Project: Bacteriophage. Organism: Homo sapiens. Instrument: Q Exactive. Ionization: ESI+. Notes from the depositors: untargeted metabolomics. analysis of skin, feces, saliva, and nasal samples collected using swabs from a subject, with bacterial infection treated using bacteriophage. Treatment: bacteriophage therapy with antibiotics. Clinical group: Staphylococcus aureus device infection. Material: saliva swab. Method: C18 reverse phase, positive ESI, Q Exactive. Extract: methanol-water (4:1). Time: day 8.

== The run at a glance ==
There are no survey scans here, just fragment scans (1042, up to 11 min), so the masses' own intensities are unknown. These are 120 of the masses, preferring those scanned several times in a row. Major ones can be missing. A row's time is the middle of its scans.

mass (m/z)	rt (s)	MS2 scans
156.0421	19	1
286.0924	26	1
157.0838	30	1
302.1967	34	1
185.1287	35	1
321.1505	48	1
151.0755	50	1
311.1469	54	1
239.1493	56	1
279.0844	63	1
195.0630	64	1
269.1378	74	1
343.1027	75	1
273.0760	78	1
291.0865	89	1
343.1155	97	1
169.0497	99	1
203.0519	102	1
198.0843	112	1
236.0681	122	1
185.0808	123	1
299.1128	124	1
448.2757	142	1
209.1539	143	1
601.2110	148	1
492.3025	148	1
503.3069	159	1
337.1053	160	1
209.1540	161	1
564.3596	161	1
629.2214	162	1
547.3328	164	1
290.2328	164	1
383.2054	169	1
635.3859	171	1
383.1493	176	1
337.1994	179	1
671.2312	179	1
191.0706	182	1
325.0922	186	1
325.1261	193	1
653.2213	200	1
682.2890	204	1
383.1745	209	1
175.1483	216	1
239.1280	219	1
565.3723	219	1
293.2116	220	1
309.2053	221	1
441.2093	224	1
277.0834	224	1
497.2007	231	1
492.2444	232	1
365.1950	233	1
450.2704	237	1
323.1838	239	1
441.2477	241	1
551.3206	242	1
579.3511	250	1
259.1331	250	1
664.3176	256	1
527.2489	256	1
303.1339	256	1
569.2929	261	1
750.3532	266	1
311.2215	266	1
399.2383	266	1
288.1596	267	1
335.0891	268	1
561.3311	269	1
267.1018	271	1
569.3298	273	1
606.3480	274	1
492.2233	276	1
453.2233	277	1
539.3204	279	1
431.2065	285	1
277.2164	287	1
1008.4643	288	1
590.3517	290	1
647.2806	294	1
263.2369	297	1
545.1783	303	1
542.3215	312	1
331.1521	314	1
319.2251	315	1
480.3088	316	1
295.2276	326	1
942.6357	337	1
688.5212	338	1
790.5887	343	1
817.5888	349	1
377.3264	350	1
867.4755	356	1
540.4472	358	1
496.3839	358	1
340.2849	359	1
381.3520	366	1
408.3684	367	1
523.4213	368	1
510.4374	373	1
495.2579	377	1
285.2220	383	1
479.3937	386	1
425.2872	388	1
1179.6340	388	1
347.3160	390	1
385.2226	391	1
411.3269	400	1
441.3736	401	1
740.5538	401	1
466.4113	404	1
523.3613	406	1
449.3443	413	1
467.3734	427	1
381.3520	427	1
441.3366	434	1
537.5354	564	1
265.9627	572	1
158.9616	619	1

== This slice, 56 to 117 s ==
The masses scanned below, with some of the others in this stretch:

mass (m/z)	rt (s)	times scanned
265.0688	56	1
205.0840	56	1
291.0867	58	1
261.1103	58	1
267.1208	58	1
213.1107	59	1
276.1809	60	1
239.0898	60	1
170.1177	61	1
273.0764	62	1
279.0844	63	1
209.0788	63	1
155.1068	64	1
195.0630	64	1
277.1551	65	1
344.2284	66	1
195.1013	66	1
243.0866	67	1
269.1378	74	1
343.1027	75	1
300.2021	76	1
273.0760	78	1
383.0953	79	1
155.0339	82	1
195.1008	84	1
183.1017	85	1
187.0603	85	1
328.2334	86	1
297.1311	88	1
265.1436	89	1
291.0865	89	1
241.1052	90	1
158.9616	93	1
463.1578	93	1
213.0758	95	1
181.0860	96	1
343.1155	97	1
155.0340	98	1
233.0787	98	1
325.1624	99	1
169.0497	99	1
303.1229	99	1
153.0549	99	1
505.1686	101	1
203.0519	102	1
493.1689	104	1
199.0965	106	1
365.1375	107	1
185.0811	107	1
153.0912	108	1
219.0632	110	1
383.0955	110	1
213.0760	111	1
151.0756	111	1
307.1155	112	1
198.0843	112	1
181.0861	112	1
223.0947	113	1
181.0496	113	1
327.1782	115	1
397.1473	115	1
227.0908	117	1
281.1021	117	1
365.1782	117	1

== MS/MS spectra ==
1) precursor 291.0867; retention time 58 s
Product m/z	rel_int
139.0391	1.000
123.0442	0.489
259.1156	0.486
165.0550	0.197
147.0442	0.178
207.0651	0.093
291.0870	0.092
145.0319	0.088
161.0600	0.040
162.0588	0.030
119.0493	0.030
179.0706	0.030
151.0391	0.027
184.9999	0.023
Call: [M+H]+ of C15H14O6, probably epicatechin, Oc1cc(O)c2c(c1)OC(c1ccc(O)c(O)c1)C(O)C2. Likely class: Flavonoids.
Peak assignments: 291.0870 C15H15O6+ (precursor); 207.0651 C11H11O4+ (C4H4O2 lost); 165.0550 C9H9O3+; 147.0442 C9H7O2+; 139.0391 C7H7O3+; 123.0442 C7H7O2+
Candidates for C15H14O6 [M+H]+, with the chance of each: epicatechin, Oc1cc(O)c2c(c1)OC(c1ccc(O)c(O)c1)C(O)C2, p=82%; none of these, p=18%

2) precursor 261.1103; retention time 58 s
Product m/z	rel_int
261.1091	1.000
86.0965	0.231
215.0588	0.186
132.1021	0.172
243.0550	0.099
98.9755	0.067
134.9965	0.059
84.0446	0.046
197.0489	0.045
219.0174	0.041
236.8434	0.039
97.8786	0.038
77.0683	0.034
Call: Low-mass fragments fit 132.1021 C6H14NO2+, 86.0965 C5H12N+, 84.0446 C4H6NO+. Possible markers: 86.0965 (leucine or isoleucine immonium), 84.0446 (glutamate or glutamine fragment).

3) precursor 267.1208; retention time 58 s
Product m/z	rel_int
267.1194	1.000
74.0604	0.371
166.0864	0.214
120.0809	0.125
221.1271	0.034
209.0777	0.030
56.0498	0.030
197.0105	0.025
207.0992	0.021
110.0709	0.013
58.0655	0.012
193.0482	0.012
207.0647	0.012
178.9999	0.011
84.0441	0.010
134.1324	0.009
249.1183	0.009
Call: Low-mass fragments fit 120.0809 C8H10N+, 74.0604 C3H8NO+, 56.0498 C3H6N+. Possible markers: 120.0809 (phenylalanine immonium).

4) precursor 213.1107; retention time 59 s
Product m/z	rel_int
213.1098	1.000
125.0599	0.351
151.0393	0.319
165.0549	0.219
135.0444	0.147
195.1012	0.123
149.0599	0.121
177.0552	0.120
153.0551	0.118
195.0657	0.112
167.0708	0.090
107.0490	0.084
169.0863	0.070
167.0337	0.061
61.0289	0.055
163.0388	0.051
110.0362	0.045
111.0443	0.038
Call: Best ion formula, uncertain: C9H18NaO4+. The call may need more than this one scan.

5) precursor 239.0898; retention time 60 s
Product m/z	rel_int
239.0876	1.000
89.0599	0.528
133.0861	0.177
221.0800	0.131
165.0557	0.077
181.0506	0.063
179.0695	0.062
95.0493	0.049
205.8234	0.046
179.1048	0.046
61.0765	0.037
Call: Precursor loses H2O to 221.0800, C2H4O2 to 179.0695. Low-mass fragments fit 133.0861 C6H13O3+, 95.0493 C6H7O+, 89.0599 C4H9O2+, 61.0765 C2H9N2+. Possible markers: 133.0861 (polyethylene glycol unit), 89.0599 (polyethylene glycol unit). Ranked ion formulas (unconfirmed): C6H16N4O4P+ 0.35.

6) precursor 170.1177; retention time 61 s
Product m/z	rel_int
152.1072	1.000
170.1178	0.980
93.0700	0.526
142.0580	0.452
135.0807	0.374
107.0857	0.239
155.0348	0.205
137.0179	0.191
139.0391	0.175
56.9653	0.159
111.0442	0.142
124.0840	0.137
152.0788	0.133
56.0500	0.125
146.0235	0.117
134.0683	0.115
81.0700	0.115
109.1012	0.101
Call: Likely formula C9H15NO2 ([M+H]+, ion C9H16NO2+).
Peak assignments: 170.1178 C9H16NO2+ (precursor); 152.1072 C9H14NO+ (H2O lost); 135.0807 C9H11O+ (H2O + NH3 lost); 111.0442 C6H7O2+ (C3H9N lost); 109.1012 C8H13+ (CH3NO2 lost); 107.0857 C8H11+ (CH5NO2 lost); 93.0700 C7H9+ (C2H7NO2 lost); 81.0700 C6H9+ (C3H7NO2 lost); 56.0500 C3H6N+
Candidates for C9H15NO2 [M+H]+, with the chance of each: 1-(aminomethyl)-5-methyl-8-oxabicyclo[3.2.1]octan-3-one, CC12CCC(CN)(CC(=O)C1)O2, p=8%; NCC1(CC(=O)O)CC=CCC1 (in silico), p=6%; none of these, p=86%

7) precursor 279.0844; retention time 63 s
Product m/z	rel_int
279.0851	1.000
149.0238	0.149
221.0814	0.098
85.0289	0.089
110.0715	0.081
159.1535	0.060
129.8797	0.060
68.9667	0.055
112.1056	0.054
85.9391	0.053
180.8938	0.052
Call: Best ion formula, uncertain: C12H16NaO6+.

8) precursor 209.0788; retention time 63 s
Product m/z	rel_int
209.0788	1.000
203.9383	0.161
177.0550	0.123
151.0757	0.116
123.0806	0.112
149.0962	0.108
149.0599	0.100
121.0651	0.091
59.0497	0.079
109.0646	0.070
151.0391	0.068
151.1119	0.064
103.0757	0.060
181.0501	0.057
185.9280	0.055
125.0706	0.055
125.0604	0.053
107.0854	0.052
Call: Low-mass fragments fit 125.0604 C7H9O2+, 123.0806 C8H11O+, 109.0646 C7H9O+, 107.0854 C8H11+, 103.0757 C5H11O2+, 59.0497 C3H7O+.

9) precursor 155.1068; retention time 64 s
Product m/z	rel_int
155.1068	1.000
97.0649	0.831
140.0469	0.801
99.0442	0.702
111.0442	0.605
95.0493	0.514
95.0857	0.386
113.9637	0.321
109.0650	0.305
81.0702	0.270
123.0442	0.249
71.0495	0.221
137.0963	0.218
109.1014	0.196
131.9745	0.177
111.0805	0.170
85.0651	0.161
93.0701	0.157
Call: Likely formula C9H14O2 ([M+H]+, ion C9H15O2+).
Peak assignments: 155.1068 C9H15O2+ (precursor); 137.0963 C9H13O+ (H2O lost); 111.0805 C7H11O+ (C2H4O lost); 111.0442 C6H7O2+ (C3H8 lost); 109.1014 C8H13+ (CH2O2 lost); 109.0650 C7H9O+ (C2H6O lost); 99.0442 C5H7O2+ (C4H8 lost); 97.0649 C6H9O+ (C3H6O lost); 95.0857 C7H11+ (C2H4O2 lost); 95.0493 C6H7O+ (C3H8O lost); 93.0701 C7H9+ (C2H6O2 lost); 85.0651 C5H9O+ (C4H6O lost); 81.0702 C6H9+ (C3H6O2 lost); 71.0495 C4H7O+ (C5H8O lost)

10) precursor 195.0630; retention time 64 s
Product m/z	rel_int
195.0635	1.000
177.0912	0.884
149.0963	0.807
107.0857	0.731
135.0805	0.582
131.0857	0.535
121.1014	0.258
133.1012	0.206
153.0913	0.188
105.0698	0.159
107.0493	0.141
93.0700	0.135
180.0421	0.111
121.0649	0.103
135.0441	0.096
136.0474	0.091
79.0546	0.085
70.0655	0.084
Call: Best ion formula, uncertain: C8H12NaO4+.

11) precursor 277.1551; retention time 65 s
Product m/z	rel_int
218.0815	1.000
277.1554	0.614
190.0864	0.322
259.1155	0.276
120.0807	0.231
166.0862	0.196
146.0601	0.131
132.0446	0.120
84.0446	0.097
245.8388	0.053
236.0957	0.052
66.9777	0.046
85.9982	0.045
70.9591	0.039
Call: Best ion formula, uncertain: C15H21N2O3+. Another ion of the same compound would help confirm this.
Peak assignments: 277.1554 C15H21N2O3+ (precursor); 218.0815 C12H12NO3+ (C3H9N lost); 190.0864 C11H12NO2+ (C4H9NO lost); 166.0862 C9H12NO2+; 146.0601 C9H8NO+; 132.0446 C8H6NO+; 120.0807 C8H10N+; 84.0446 C4H6NO+

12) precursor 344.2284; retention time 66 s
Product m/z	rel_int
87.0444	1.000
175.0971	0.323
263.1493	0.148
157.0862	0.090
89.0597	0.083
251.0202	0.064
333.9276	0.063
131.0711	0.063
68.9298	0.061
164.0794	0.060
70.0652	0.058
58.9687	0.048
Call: [M+NH4]+ of C14H30O8; best candidate, uncertain: heptaethylene glycol, OCCOCCOCCOCCOCCOCCOCCO.
Peak assignments: 263.1493 C12H23O6+; 175.0971 C8H15O4+; 157.0862 C8H13O3+; 131.0711 C6H11O3+; 89.0597 C4H9O2+; 87.0444 C4H7O2+
Candidates for C14H30O8 [M+NH4]+, with the chance of each: heptaethylene glycol, OCCOCCOCCOCCOCCOCCOCCO, p=66%; none of these, p=34%

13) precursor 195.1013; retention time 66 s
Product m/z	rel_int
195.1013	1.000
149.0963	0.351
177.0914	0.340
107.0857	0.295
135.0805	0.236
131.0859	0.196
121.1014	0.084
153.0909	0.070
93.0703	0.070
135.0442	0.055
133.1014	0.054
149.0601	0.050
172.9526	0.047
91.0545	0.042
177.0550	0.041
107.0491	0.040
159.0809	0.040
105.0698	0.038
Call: Precursor loses H2O to 177.0914, CH2O2 to 149.0963, C2H4O2 to 135.0805, CH2O2 + H2O to 131.0859. Low-mass fragments fit 149.0963 C10H13O+, 135.0805 C9H11O+, 133.1014 C10H13+, 131.0859 C10H11+, 121.1014 C9H13+, 107.0857 C8H11+, 107.0491 C7H7O+, 105.0698 C8H9+, 93.0703 C7H9+, 91.0545 C7H7+.

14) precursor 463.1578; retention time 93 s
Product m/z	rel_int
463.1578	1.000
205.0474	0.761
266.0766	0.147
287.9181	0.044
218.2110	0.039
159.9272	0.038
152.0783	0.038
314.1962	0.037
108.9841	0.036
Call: Best ion formula, uncertain: C21H28NaO10+.
Peak assignments: 463.1578 C21H28NaO10+ (precursor); 266.0766 C11H15NaO6+•; 205.0474 C9H10NaO4+

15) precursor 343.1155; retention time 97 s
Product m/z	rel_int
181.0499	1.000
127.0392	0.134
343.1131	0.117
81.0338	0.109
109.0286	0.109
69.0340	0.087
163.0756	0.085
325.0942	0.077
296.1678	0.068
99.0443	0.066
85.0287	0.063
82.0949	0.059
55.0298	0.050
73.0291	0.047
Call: Ranked ion formulas (unconfirmed): C12H24O9P+ 0.51; C17H20NaO6+ 0.34; C15H15N6O4+ 0.14. Top candidate: [M+H]+ of C12H23O9P. Under C12H24O9P+: fragments: 181.0499 C9H9O4+, 163.0756 C10H11O2+, 127.0392 C6H7O3+, 109.0286 C6H5O2+, 99.0443 C5H7O2+, 85.0287 C4H5O2+, 81.0338 C5H5O+, 73.0291 C3H5O2+, 69.0340 C4H5O+.

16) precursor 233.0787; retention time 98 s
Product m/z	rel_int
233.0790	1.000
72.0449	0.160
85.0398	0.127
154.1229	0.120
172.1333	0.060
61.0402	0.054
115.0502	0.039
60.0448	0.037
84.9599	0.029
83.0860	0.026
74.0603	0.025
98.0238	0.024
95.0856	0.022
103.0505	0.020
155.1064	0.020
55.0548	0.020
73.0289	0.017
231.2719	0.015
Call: Low-mass fragments fit 115.0502 C4H7N2O2+, 103.0505 C3H7N2O2+, 98.0238 C4H4NO2+, 95.0856 C7H11+, 85.0398 C3H5N2O+, 83.0860 C6H11+, 74.0603 C3H8NO+, 73.0289 C3H5O2+, 72.0449 C3H6NO+, 60.0448 C2H6NO+, 55.0548 C4H7+.

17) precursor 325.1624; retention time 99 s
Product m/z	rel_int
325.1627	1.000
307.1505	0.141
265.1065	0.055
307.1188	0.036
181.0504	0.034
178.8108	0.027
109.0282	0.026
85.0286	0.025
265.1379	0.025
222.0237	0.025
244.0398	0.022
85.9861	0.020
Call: Composition C15H26NaO6+; not identified further. A better scan would help confirm this.

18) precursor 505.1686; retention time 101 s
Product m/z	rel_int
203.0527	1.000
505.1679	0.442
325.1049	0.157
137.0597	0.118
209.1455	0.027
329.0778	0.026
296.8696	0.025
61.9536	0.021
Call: [M+Na]+ of C23H30O11; a weak lead is Hovetrichoside A, COc1cc(C(CO)C(OC2OC(CO)C(O)C(O)C2O)c2ccc(O)c(OC)c2)ccc1O or something close to it. Likely class: Stilbenes.
Peak assignments: 505.1679 C23H30NaO11+ (precursor); 325.1049 C17H18NaO5+; 203.0527 C6H12NaO6+; 137.0597 C8H9O2+

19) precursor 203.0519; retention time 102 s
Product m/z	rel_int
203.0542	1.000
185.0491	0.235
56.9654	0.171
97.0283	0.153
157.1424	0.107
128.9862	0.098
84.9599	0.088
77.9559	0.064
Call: Probably not a sample metabolite as such: calcium adduct ion, CaC8H16OCl+.

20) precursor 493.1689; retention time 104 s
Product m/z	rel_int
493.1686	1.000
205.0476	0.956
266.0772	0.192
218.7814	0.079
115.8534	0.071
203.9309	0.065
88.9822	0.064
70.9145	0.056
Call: Likely formula C22H30O11 ([M+Na]+, ion C22H30NaO11+). A better scan would help confirm this.
Peak assignments: 493.1686 C22H30NaO11+ (precursor); 266.0772 C11H15NaO6+•; 205.0476 C9H10NaO4+
Candidates for C22H30O11 [M+Na]+, with the chance of each: COc1cc(C(O)C(CO)Oc2c(OC)cc(C(O)C(O)CO)cc2OC)cc(OC)c1O (in silico), p=16%; none of these, p=84%

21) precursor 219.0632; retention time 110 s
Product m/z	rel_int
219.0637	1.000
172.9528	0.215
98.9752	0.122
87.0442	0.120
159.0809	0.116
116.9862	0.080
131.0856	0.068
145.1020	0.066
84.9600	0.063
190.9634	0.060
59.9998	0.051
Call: Composition C10H12NaO4+; not identified further. Another ion of the same compound would help confirm this.

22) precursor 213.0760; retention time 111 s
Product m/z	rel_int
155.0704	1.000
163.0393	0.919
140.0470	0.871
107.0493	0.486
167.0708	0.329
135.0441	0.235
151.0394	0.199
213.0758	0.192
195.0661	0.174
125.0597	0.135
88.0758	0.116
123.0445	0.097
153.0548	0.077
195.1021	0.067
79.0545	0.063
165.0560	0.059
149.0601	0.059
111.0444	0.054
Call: [M+H]+ of C10H12O5, probably Danielone, COc1cc(C(=O)CO)cc(OC)c1O. Likely class: Organooxygen compounds.
Peak assignments: 213.0758 C10H13O5+ (precursor); 195.0661 C10H11O4+ (H2O lost); 167.0708 C9H11O3+ (CH2O2 lost); 163.0393 C9H7O3+; 155.0704 C8H11O3+ (C2H2O2 lost); 153.0548 C8H9O3+ (C2H4O2 lost); 151.0394 C8H7O3+ (C2H6O2 lost); 149.0601 C9H9O2+ (CH2O2 + H2O lost); 140.0470 C7H8O3+•; 135.0441 C8H7O2+ methylenedioxybenzyl or methoxybenzoyl; 125.0597 C7H9O2+ (C3H4O3 lost); 123.0445 C7H7O2+ (C3H6O3 lost); 111.0444 C6H7O2+; 107.0493 C7H7O+; 79.0545 C6H7+
Candidates for C10H12O5 [M+H]+, with the chance of each: Danielone, COc1cc(C(=O)CO)cc(OC)c1O, p=74%; none of these, p=26%

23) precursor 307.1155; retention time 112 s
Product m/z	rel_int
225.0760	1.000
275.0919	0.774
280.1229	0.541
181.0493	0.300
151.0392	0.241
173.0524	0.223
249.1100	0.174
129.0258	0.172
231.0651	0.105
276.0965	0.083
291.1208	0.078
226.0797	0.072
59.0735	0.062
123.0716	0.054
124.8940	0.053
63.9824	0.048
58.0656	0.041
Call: Best ion formula, uncertain: C14H20NaO6+.

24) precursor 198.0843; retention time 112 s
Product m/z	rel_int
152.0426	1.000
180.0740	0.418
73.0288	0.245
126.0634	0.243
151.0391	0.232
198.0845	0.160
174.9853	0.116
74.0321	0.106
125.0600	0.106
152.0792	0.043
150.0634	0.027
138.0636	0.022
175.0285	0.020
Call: Composition C10H13O4+; not identified further. What was isolated is the M+1 isotope of that ion.

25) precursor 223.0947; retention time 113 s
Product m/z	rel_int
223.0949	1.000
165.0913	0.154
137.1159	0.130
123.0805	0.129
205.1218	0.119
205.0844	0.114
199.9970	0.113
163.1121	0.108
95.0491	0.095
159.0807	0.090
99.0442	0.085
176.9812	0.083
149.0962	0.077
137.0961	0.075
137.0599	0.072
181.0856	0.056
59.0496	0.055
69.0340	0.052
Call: Likely formula C10H16O4 ([M+Na]+, ion C10H16NaO4+).
Peak assignments: 223.0949 C10H16NaO4+ (precursor); 205.0844 C10H14NaO3+ (H2O lost); 181.0856 C10H13O3+; 165.0913 C10H13O2+; 149.0962 C10H13O+; 137.0961 C9H13O+ (CH3NaO3 lost); 137.0599 C8H9O2+; 123.0805 C8H11O+; 99.0442 C5H7O2+; 95.0491 C6H7O+; 69.0340 C4H5O+; 59.0496 C3H7O+

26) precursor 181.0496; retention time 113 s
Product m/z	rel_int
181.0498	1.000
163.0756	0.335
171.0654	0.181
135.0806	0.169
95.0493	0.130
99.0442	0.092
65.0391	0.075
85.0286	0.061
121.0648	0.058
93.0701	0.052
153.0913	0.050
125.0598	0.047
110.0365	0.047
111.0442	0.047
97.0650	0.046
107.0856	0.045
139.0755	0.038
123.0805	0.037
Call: Composition C9H9O4+; not identified further.

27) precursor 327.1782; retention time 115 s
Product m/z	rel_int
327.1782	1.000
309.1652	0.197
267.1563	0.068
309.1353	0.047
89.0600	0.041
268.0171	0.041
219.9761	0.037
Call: Best ion formula, uncertain: C15H28NaO6+. A better scan would help confirm this.

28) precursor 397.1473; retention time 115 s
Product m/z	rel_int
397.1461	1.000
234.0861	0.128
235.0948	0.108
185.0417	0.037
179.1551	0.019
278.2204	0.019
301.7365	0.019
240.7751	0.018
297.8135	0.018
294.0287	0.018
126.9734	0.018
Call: Likely formula C17H26O9 ([M+Na]+, ion C17H26NaO9+). A better scan would help confirm this.
Peak assignments: 397.1461 C17H26NaO9+ (precursor); 235.0948 C11H16NaO4+; 234.0861 C11H15NaO4+•; 185.0417 C6H10NaO5+
Candidates for C17H26O9 [M+Na]+, with the chance of each: Dihydrosyringin, COc1cc(CCCO)cc(OC)c1OC1OC(CO)C(O)C(O)C1O, p=9%; COc1cc(CCCO)cc(CO)c1OC1OC(CO)C(O)C(O)C1O, p=6%; CCC(O)c1cc(OC)c(OC2OC(CO)C(O)C(O)C2O)c(OC)c1, p=4%; none of these, p=81%

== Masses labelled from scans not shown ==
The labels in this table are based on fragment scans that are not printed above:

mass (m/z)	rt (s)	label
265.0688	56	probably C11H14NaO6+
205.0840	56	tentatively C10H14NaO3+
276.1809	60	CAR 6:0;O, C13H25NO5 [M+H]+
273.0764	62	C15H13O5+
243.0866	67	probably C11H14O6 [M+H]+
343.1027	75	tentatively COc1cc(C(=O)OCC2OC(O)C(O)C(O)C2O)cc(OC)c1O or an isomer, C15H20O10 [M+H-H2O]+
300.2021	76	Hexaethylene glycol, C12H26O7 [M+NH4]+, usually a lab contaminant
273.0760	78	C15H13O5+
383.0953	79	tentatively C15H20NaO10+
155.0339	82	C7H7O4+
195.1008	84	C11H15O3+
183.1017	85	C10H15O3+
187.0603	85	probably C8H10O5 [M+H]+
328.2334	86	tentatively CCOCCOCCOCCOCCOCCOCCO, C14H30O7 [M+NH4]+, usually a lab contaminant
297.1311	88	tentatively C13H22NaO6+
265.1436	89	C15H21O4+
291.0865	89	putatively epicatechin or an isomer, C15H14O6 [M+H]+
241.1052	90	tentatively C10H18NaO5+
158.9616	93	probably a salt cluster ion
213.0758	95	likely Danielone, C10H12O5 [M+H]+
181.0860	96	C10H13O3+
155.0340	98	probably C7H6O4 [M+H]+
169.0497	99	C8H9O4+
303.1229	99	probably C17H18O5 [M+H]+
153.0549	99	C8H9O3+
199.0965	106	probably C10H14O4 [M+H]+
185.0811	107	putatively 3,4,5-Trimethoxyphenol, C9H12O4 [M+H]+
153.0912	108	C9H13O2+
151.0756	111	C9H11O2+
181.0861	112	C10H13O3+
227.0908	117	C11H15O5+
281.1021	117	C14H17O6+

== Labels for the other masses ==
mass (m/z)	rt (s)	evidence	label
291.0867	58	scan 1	likely epicatechin, C15H14O6 [M+H]+
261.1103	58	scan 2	unknown
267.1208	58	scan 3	unknown
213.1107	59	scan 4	tentatively C9H18NaO4+
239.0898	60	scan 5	unknown
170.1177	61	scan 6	probably C9H15NO2 [M+H]+
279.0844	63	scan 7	tentatively C12H16NaO6+
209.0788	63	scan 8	unknown
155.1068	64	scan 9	probably C9H14O2 [M+H]+
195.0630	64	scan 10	tentatively C8H12NaO4+
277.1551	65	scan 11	tentatively C15H21N2O3+
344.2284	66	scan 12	tentatively heptaethylene glycol, C14H30O8 [M+NH4]+, usually a lab contaminant
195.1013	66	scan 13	unknown
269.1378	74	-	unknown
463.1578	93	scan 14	tentatively C21H28NaO10+
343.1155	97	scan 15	unknown
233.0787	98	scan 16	unknown
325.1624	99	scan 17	probably C15H26NaO6+
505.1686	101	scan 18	tentatively Hovetrichoside A or an isomer, C23H30O11 [M+Na]+
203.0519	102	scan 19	probably a calcium adduct ion
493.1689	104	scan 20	probably C22H30O11 [M+Na]+
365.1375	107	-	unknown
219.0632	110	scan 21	probably C10H12NaO4+
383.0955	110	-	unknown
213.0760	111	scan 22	likely Danielone, C10H12O5 [M+H]+
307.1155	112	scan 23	tentatively C14H20NaO6+
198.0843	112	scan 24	perhaps an isotope peak of C10H13O4+
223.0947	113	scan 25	probably C10H16O4 [M+Na]+
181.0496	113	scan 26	probably C9H9O4+
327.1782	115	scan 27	tentatively C15H28NaO6+
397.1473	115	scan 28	probably C17H26O9 [M+Na]+
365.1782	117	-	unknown